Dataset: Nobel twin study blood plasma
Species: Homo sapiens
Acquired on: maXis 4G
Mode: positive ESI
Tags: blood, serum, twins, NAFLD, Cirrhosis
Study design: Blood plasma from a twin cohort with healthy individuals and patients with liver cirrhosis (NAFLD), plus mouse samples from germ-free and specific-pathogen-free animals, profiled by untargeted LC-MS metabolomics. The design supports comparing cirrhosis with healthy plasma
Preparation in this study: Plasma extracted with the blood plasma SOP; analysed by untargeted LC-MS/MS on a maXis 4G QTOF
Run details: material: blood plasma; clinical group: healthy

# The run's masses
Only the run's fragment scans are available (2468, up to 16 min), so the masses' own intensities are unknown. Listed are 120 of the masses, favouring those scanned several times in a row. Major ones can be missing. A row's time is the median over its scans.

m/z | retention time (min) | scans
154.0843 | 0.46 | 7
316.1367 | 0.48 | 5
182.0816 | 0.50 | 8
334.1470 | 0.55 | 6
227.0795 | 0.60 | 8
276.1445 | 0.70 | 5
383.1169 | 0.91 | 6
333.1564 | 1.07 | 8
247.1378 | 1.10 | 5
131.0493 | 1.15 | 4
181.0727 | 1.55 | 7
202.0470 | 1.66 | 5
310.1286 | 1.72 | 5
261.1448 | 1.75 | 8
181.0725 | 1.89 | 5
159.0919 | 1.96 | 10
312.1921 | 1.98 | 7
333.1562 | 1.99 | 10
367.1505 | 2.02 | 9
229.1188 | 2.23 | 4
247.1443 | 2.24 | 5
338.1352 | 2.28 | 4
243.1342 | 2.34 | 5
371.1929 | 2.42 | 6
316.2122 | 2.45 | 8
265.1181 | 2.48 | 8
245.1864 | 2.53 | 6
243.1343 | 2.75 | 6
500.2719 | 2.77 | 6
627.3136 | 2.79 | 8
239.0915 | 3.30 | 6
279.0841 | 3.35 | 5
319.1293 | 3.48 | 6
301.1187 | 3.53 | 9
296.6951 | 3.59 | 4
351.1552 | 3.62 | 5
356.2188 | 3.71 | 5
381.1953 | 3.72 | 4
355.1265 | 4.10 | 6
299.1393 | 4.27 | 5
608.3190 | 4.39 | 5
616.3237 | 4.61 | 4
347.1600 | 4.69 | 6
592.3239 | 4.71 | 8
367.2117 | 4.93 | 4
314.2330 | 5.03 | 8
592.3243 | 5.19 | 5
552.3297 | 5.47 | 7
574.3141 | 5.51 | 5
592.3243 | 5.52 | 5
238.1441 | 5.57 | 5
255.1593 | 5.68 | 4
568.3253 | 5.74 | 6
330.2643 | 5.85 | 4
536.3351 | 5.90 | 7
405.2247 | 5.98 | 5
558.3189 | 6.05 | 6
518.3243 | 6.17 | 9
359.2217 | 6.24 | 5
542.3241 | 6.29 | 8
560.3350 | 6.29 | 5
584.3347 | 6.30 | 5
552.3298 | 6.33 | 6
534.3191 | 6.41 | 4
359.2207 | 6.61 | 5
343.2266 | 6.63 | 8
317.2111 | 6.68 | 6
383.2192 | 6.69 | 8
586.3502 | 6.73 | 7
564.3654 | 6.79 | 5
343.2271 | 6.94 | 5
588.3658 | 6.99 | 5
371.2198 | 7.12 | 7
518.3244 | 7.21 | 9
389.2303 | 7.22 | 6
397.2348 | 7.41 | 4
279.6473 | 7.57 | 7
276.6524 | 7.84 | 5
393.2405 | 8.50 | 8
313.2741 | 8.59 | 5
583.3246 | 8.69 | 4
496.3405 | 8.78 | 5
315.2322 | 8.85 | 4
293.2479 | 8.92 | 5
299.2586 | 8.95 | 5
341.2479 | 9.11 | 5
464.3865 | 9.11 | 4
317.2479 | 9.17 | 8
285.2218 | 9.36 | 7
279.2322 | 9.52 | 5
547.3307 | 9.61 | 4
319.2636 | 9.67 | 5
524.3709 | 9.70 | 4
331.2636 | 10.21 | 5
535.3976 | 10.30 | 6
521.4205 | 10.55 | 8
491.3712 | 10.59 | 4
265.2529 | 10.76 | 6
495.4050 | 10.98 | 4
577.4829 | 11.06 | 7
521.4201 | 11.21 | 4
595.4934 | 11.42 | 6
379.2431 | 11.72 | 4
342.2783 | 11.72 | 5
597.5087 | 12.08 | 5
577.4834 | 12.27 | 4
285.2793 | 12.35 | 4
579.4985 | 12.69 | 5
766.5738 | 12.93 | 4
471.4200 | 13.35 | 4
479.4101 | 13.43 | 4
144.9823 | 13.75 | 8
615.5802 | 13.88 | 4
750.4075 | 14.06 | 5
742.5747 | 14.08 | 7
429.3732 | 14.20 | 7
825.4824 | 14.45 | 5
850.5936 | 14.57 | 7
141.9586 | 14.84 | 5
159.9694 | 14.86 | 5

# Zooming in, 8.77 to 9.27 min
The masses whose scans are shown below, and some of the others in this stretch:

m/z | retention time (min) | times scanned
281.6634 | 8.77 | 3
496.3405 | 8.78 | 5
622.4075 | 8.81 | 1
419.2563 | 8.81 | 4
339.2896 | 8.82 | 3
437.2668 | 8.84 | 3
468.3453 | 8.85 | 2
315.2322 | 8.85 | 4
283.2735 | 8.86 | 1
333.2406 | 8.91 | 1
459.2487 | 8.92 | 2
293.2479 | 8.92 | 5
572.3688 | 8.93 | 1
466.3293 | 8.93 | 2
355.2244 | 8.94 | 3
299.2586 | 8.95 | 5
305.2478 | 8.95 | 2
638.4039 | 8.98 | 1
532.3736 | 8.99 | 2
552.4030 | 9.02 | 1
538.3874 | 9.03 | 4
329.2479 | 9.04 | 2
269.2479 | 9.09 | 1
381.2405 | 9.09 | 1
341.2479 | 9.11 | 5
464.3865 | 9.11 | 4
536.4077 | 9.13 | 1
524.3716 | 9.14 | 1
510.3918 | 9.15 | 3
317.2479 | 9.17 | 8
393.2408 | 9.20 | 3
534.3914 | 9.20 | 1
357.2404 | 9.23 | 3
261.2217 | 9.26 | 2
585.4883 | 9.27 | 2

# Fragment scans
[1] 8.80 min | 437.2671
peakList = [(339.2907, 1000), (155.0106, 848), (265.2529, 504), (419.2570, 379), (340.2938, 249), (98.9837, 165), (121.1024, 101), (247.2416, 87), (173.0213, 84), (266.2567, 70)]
[M+H]+ of C21H41O7P. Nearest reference: LPA 18:1; the fit is partial. Double-bond position and branching are not determined. Belongs to lysophosphatidic acid.
Peak formulas, by exact mass:
98.9837 = H4O4P+
155.0106 = C3H8O5P+
173.0213 = C3H10O6P+
247.2416 = C18H31+
265.2529 = C18H33O+
339.2907 = C21H39O3+ (H3PO4 lost)

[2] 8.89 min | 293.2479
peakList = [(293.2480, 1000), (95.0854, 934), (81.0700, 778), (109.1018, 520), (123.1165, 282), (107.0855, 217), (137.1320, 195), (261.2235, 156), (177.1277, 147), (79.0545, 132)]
Tentatively the lipid FA 18:3 methyl ester (C19H32O2, [M+H]+). Confidence 0.52.
Peak formulas, by exact mass:
79.0545 = C6H7+
81.0700 = C6H9+
95.0854 = C7H11+
107.0855 = C8H11+
109.1018 = C8H13+
123.1165 = C9H15+
137.1320 = C10H17+
177.1277 = C12H17O+
293.2480 = C19H33O2+ (precursor)

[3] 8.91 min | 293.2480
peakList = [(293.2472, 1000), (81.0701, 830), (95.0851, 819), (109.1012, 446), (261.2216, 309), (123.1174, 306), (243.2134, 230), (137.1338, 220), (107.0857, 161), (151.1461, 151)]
Tentatively the lipid FA 18:3 methyl ester (C19H32O2, [M+H]+). Confidence 0.52.
Peak formulas, by exact mass:
81.0701 = C6H9+
95.0851 = C7H11+
107.0857 = C8H11+
109.1012 = C8H13+
123.1174 = C9H15+
261.2216 = C18H29O+ (CH4O lost)
293.2472 = C19H33O2+ (precursor)

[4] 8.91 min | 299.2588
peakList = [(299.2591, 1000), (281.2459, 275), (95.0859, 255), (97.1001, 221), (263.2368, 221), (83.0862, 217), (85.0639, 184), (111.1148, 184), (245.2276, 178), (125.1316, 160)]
The ion is C18H35O3+.

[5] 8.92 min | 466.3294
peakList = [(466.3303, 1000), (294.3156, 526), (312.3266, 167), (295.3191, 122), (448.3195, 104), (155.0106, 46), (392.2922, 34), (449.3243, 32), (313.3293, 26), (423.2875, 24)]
Ion C23H49NO6P+, likely [M+H]+ of C23H48NO6P; structure open. Confidence 0.98.
Peak formulas, by exact mass:
155.0106 = C3H8O5P+
294.3156 = C20H40N+
312.3266 = C20H42NO+
392.2922 = C20H43NO4P+ (C3H6O2 lost)
423.2875 = C21H44O6P+ (C2H5N lost)
448.3195 = C23H47NO5P+ (H2O lost)
466.3303 = C23H49NO6P+ (precursor)
Chance of each structure for C23H48NO6P [M+H]+:
CCCCCCCCC=CCCCCCCCCNCCOP(=O)(O)OCC(O)CO (in silico), p=0.09
none of these, p=0.91

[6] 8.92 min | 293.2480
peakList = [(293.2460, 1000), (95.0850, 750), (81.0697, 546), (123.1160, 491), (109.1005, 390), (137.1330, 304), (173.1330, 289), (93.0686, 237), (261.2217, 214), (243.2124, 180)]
The ion is C19H33O2+. This scan alone may not settle the call. Confidence 0.98.
Peak formulas, by exact mass:
81.0697 = C6H9+
95.0850 = C7H11+
109.1005 = C8H13+
123.1160 = C9H15+
137.1330 = C10H17+
261.2217 = C18H29O+ (CH4O lost)
293.2460 = C19H33O2+ (precursor)

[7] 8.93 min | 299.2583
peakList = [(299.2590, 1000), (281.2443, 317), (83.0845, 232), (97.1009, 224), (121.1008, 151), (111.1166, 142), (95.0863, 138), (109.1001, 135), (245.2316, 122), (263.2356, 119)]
The ion is C18H35O3+.

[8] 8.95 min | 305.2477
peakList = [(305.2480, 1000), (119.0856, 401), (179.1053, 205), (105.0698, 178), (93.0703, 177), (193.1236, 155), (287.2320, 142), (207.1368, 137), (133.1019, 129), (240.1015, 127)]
The ion is C20H33O2+.

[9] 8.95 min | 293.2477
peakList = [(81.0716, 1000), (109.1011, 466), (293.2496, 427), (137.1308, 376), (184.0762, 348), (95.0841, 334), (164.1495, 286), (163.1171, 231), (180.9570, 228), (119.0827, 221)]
Low-mass fragments fit 109.1011 C8H13+. No formula scored well. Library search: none.

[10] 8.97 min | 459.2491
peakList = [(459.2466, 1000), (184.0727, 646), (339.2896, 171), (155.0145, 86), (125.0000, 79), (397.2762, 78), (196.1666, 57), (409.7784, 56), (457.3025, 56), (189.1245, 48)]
Appears at about the same time as scan 1, and together they fit one molecule, C21H41O7P, as [M+H]+ there and [M+Na]+ here. From this scan alone: No formula scored well. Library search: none.

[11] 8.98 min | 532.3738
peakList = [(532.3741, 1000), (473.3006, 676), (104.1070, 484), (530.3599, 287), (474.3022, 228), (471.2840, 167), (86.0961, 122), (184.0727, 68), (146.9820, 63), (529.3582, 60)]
C26H56NO6P, [M+Na]+: LPC O-18:0 or an isomer (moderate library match). Class: ether lysophosphatidylcholine.
Peak formulas, by exact mass:
86.0961 = C5H12N+
104.1070 = C5H14NO+
146.9820 = C2H5NaO4P+
473.3006 = C23H47NaO6P+ (C3H9N lost)
532.3741 = C26H56NNaO6P+ (precursor)

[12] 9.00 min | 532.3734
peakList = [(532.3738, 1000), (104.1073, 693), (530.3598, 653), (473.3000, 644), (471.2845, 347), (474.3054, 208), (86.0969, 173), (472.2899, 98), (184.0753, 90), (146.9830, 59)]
Tentatively the lipid LPC O-18:0 (C26H56NO6P, [M+Na]+). Confidence 0.65.
Peak formulas, by exact mass:
86.0969 = C5H12N+
104.1073 = C5H14NO+
473.3000 = C23H47NaO6P+ (C3H9N lost)
532.3738 = C26H56NNaO6P+ (precursor)

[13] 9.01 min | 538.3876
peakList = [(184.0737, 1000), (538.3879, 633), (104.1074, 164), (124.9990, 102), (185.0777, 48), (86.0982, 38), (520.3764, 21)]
[M+H]+ of LPC 19:0, C27H56NO7P (rule-based lipid annotation). The spectrum gives chain length, not branching or attachment site.
Peak formulas, by exact mass:
104.1074 = C5H14NO+
124.9990 = C2H6O4P+
184.0737 = C5H15NO4P+
538.3879 = C27H57NO7P+ (precursor)

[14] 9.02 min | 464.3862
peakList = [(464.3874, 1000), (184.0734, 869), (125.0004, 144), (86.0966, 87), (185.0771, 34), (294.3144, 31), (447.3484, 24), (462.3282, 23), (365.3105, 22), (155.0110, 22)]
Ion C25H55NO4P+, likely [M+H]+ of C25H54NO4P; structure open. Confidence 0.91.
Peak formulas, by exact mass:
86.0966 = C5H12N+
125.0004 = C2H6O4P+
184.0734 = C5H15NO4P+
464.3874 = C25H55NO4P+ (precursor)
Chance of each structure:
CC(C)CCCC(C)CCCC(C)CCCC(C)CCOP(=O)([O-])OCC[N+](C)(C)C as [M+H]+, p=0.13
2-[hydroxy(icosoxy)phosphoryl]oxyethyl-trimethylazanium, CCCCCCCCCCCCCCCCCCCCOP(=O)(O)OCC[N+](C)(C)C as [M+H]+, p=0.03
none of these, p=0.84

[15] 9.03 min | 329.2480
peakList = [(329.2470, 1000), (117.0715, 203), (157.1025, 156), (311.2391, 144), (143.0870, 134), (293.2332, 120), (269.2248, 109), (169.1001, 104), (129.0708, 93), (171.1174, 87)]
The ion is C22H33O2+.

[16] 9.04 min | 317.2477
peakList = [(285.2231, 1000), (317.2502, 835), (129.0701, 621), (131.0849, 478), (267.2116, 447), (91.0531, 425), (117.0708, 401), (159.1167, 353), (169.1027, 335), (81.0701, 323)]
Low-mass fragments fit 159.1167 C12H15+, 129.0701 C10H9+, 81.0701 C6H9+. No formula scored well. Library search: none.

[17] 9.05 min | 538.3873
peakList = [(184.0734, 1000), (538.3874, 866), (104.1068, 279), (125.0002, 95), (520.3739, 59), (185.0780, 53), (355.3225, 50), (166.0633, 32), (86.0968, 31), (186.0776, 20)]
Fragments are those of a lysophosphatidylcholine. Mass fits LPC 19:0, C27H56NO7P, as [M+H]+. Branching and the place of the chain on the backbone are not determined.
Peak formulas, by exact mass:
104.1068 = C5H14NO+
125.0002 = C2H6O4P+
184.0734 = C5H15NO4P+
538.3874 = C27H57NO7P+ (precursor)

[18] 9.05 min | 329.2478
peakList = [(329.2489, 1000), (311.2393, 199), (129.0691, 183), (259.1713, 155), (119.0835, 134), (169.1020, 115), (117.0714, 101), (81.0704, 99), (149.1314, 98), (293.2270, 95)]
The ion is C22H33O2+.

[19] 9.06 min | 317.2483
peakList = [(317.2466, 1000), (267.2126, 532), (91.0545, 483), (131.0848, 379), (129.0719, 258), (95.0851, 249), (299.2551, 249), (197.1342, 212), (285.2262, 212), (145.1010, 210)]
Ion formula probably C21H33O2+.

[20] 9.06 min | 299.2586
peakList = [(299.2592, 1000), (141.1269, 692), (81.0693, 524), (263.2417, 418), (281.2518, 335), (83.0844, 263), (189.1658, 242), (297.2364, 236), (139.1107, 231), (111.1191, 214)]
The ion is C18H35O3+.

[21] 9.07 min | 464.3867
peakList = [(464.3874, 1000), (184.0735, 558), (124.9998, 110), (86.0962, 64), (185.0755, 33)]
The ion is C25H55NO4P+. Confidence 0.92.
Peak formulas, by exact mass:
86.0962 = C5H12N+
124.9998 = C2H6O4P+
184.0735 = C5H15NO4P+
464.3874 = C25H55NO4P+ (precursor)

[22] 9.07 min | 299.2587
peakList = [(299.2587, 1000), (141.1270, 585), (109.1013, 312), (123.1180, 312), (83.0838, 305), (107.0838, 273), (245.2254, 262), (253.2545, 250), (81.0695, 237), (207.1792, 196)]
The ion is C18H35O3+.

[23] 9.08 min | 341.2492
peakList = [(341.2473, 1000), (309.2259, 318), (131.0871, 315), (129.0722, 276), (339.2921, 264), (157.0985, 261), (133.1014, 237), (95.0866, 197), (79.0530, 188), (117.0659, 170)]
The ion is C23H33O2+. This scan alone may not settle the call.

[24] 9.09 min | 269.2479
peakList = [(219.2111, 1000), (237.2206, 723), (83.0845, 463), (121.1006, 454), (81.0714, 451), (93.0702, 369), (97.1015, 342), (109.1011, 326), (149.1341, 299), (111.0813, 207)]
Ion C17H33O2+, likely [M+H]+ of C17H32O2; structure open. Confidence 0.74.
Peak formulas, by exact mass:
93.0702 = C7H9+
97.1015 = C7H13+
109.1011 = C8H13+
111.0813 = C7H11O+
121.1006 = C9H13+
219.2111 = C16H27+
237.2206 = C16H29O+ (CH4O lost)

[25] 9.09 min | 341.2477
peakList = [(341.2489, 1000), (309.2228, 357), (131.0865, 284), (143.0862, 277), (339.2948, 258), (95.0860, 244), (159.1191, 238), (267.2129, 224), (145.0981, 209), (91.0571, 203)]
Low-mass fragments fit 95.0860 C7H11+. No formula scored well. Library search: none.

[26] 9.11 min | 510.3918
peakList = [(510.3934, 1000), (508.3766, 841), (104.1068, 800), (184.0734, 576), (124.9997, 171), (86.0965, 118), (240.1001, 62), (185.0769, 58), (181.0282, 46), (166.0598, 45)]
The ion is C26H57NO6P+. Confidence 1.00. Class: Glycerophospholipids.
Peak formulas, by exact mass:
86.0965 = C5H12N+
104.1068 = C5H14NO+
124.9997 = C2H6O4P+
184.0734 = C5H15NO4P+
240.1001 = C8H19NO5P+
510.3934 = C26H57NO6P+ (precursor)

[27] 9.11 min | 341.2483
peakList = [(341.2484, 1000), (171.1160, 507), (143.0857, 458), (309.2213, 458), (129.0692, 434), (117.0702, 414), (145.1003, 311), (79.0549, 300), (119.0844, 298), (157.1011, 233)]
The ion is C23H33O2+. This scan alone may not settle the call. Confidence 0.94.
Peak formulas, by exact mass:
79.0549 = C6H7+
117.0702 = C9H9+
129.0692 = C10H9+
143.0857 = C11H11+
145.1003 = C11H13+
157.1011 = C12H13+
171.1160 = C13H15+
309.2213 = C22H29O+ (CH4O lost)
341.2484 = C23H33O2+ (precursor)

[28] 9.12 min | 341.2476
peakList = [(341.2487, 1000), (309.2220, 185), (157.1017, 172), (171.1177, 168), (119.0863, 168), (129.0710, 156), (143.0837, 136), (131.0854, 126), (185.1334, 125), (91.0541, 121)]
Tentatively the lipid FA 22:6;O methyl ester (C23H34O3, [M+H-H2O]+). Confidence 0.51.
Peak formulas, by exact mass:
91.0541 = C7H7+
119.0863 = C9H11+
131.0854 = C10H11+
157.1017 = C12H13+
171.1177 = C13H15+
185.1334 = C14H17+
309.2220 = C22H29O+ (CH4O lost)
341.2487 = C23H33O2+ (precursor)

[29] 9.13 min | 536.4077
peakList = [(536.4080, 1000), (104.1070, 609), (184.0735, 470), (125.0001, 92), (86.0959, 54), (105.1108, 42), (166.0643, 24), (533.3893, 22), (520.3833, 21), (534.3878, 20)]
Tentatively the lipid LPC O-20:1 (C28H58NO6P, [M+H]+). Confidence 0.56.
Peak formulas, by exact mass:
86.0959 = C5H12N+
104.1070 = C5H14NO+
125.0001 = C2H6O4P+
184.0735 = C5H15NO4P+
536.4080 = C28H59NO6P+ (precursor)

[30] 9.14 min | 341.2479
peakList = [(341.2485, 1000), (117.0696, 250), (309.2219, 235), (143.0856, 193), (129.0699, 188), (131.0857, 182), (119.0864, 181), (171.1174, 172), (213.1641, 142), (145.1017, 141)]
Tentatively the lipid FA 22:6;O methyl ester (C23H34O3, [M+H-H2O]+). Confidence 0.57.
Peak formulas, by exact mass:
117.0696 = C9H9+
119.0864 = C9H11+
129.0699 = C10H9+
131.0857 = C10H11+
143.0856 = C11H11+
145.1017 = C11H13+
171.1174 = C13H15+
213.1641 = C16H21+
309.2219 = C22H29O+ (CH4O lost)
341.2485 = C23H33O2+ (precursor)

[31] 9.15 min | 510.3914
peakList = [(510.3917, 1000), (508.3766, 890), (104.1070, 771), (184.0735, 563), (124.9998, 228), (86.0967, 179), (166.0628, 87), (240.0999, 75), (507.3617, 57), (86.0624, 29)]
The ion is C26H57NO6P+. Confidence 1.00. Class: Glycerophospholipids.
Peak formulas, by exact mass:
86.0967 = C5H12N+
104.1070 = C5H14NO+
124.9998 = C2H6O4P+
166.0628 = C5H13NO3P+
184.0735 = C5H15NO4P+
240.0999 = C8H19NO5P+
510.3917 = C26H57NO6P+ (precursor)

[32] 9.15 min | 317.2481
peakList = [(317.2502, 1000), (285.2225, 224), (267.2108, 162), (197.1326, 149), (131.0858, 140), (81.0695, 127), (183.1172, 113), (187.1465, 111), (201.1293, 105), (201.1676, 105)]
Neutral losses: CH4O to 285.2225. Low-mass fragments fit 131.0858 C10H11+, 81.0695 C6H9+. No formula scored well. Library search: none.

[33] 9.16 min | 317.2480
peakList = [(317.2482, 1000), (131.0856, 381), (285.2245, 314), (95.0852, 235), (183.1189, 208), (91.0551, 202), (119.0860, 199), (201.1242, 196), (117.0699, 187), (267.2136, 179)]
Ion C21H33O2+, likely [M+H]+ of C21H32O2; structure open. Confidence 0.72. Class: Fatty Acyls.
Peak formulas, by exact mass:
91.0551 = C7H7+
95.0852 = C7H11+
117.0699 = C9H9+
119.0860 = C9H11+
131.0856 = C10H11+
317.2482 = C21H33O2+ (precursor)

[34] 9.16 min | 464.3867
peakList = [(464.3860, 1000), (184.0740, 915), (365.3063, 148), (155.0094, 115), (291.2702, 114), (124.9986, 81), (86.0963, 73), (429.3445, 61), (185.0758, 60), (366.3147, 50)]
Ion formula probably C25H55NO4P+. Confidence 0.55.
Peak formulas, by exact mass:
86.0963 = C5H12N+
184.0740 = C5H15NO4P+
464.3860 = C25H55NO4P+ (precursor)

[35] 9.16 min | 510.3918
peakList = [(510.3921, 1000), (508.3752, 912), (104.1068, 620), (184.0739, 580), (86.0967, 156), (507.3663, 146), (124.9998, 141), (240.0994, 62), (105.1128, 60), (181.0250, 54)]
The ion is C26H57NO6P+. Confidence 1.00.
Peak formulas, by exact mass:
86.0967 = C5H12N+
104.1068 = C5H14NO+
124.9998 = C2H6O4P+
184.0739 = C5H15NO4P+
240.0994 = C8H19NO5P+
510.3921 = C26H57NO6P+ (precursor)

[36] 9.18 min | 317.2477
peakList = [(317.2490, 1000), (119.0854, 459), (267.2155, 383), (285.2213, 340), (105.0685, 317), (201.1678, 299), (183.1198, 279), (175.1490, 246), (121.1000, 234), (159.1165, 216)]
The ion is C21H33O2+.

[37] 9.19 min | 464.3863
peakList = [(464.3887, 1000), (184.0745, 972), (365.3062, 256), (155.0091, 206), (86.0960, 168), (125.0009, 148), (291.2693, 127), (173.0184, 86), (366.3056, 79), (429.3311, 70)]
Ion formula probably C25H55NO4P+.

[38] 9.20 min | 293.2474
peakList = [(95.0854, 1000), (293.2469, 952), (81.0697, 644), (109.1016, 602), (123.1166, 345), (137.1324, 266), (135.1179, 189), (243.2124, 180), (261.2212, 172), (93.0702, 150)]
The ion is C19H33O2+. Confidence 1.00. Class: Fatty Acyls.
Peak formulas, by exact mass:
81.0697 = C6H9+
93.0702 = C7H9+
95.0854 = C7H11+
109.1016 = C8H13+
123.1166 = C9H15+
135.1179 = C10H15+
137.1324 = C10H17+
261.2212 = C18H29O+ (CH4O lost)
293.2469 = C19H33O2+ (precursor)

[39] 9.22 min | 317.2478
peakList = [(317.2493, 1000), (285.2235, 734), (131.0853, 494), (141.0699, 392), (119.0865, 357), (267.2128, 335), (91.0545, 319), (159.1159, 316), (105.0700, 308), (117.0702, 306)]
The ion is C21H33O2+. This scan alone may not settle the call.

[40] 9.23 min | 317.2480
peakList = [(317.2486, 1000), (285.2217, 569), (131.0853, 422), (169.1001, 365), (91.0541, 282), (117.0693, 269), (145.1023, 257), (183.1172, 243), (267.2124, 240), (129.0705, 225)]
The ion is C21H33O2+. Confidence 1.00.
Peak formulas, by exact mass:
91.0541 = C7H7+
117.0693 = C9H9+
129.0705 = C10H9+
131.0853 = C10H11+
145.1023 = C11H13+
285.2217 = C20H29O+ (CH4O lost)
317.2486 = C21H33O2+ (precursor)

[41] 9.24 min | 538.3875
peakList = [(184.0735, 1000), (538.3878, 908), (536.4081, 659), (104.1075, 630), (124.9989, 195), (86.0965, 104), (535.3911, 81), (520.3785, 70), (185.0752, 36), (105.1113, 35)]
Fragments are those of a lysophosphatidylcholine. Mass fits LPC 19:0, C27H56NO7P, as [M+H]+.
Peak formulas, by exact mass:
86.0965 = C5H12N+
104.1075 = C5H14NO+
184.0735 = C5H15NO4P+
538.3878 = C27H57NO7P+ (precursor)

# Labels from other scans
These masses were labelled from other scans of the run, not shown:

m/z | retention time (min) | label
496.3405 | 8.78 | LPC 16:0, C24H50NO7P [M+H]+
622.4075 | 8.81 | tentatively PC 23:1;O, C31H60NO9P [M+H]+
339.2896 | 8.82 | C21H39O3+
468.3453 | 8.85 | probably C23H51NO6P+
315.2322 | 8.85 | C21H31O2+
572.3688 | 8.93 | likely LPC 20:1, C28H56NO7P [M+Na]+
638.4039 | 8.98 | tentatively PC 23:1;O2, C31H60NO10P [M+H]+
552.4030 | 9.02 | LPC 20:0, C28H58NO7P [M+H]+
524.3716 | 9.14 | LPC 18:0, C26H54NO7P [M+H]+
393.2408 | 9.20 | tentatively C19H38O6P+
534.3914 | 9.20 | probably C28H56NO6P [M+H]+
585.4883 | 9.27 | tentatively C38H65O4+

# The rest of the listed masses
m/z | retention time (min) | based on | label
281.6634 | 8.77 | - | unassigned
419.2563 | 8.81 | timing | probably [M+H-H2O]+ of the molecule that gives 437.2668 (tentatively LPA 18:1 or an isomer)
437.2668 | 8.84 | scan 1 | tentatively LPA 18:1 or an isomer, C21H41O7P [M+H]+
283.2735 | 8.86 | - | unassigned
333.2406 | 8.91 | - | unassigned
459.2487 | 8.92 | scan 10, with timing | probably [M+Na]+ of the molecule that gives 437.2668 (tentatively LPA 18:1 or an isomer)
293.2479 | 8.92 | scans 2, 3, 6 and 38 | tentatively FA 18:3 methyl ester, C19H32O2 [M+H]+
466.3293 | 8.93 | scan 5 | probably C23H48NO6P [M+H]+
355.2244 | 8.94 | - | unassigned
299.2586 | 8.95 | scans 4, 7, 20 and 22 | probably C18H35O3+
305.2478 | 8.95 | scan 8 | probably C20H33O2+
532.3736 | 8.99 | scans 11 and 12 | tentatively LPC O-18:0 or an isomer, C26H56NO6P [M+Na]+
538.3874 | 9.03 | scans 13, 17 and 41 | LPC 19:0, C27H56NO7P [M+H]+
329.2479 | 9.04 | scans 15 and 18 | probably C22H33O2+
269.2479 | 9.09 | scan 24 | probably C17H32O2 [M+H]+
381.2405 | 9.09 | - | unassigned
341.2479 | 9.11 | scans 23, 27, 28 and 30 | tentatively FA 22:6;O methyl ester, C23H34O3 [M+H-H2O]+
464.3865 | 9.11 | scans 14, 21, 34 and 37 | probably C25H54NO4P [M+H]+
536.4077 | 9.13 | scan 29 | tentatively LPC O-20:1, C28H58NO6P [M+H]+
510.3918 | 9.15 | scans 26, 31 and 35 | C26H57NO6P+
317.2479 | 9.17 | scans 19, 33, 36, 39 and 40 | probably C21H32O2 [M+H]+
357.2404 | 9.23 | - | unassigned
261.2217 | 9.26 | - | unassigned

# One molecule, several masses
- At 8.84 min, 3 masses probably come from one molecule, tentatively LPA 18:1 or an isomer (C21H41O7P): 437.2668 [M+H]+, 459.2487 [M+Na]+ and 419.2563 [M+H-H2O]+.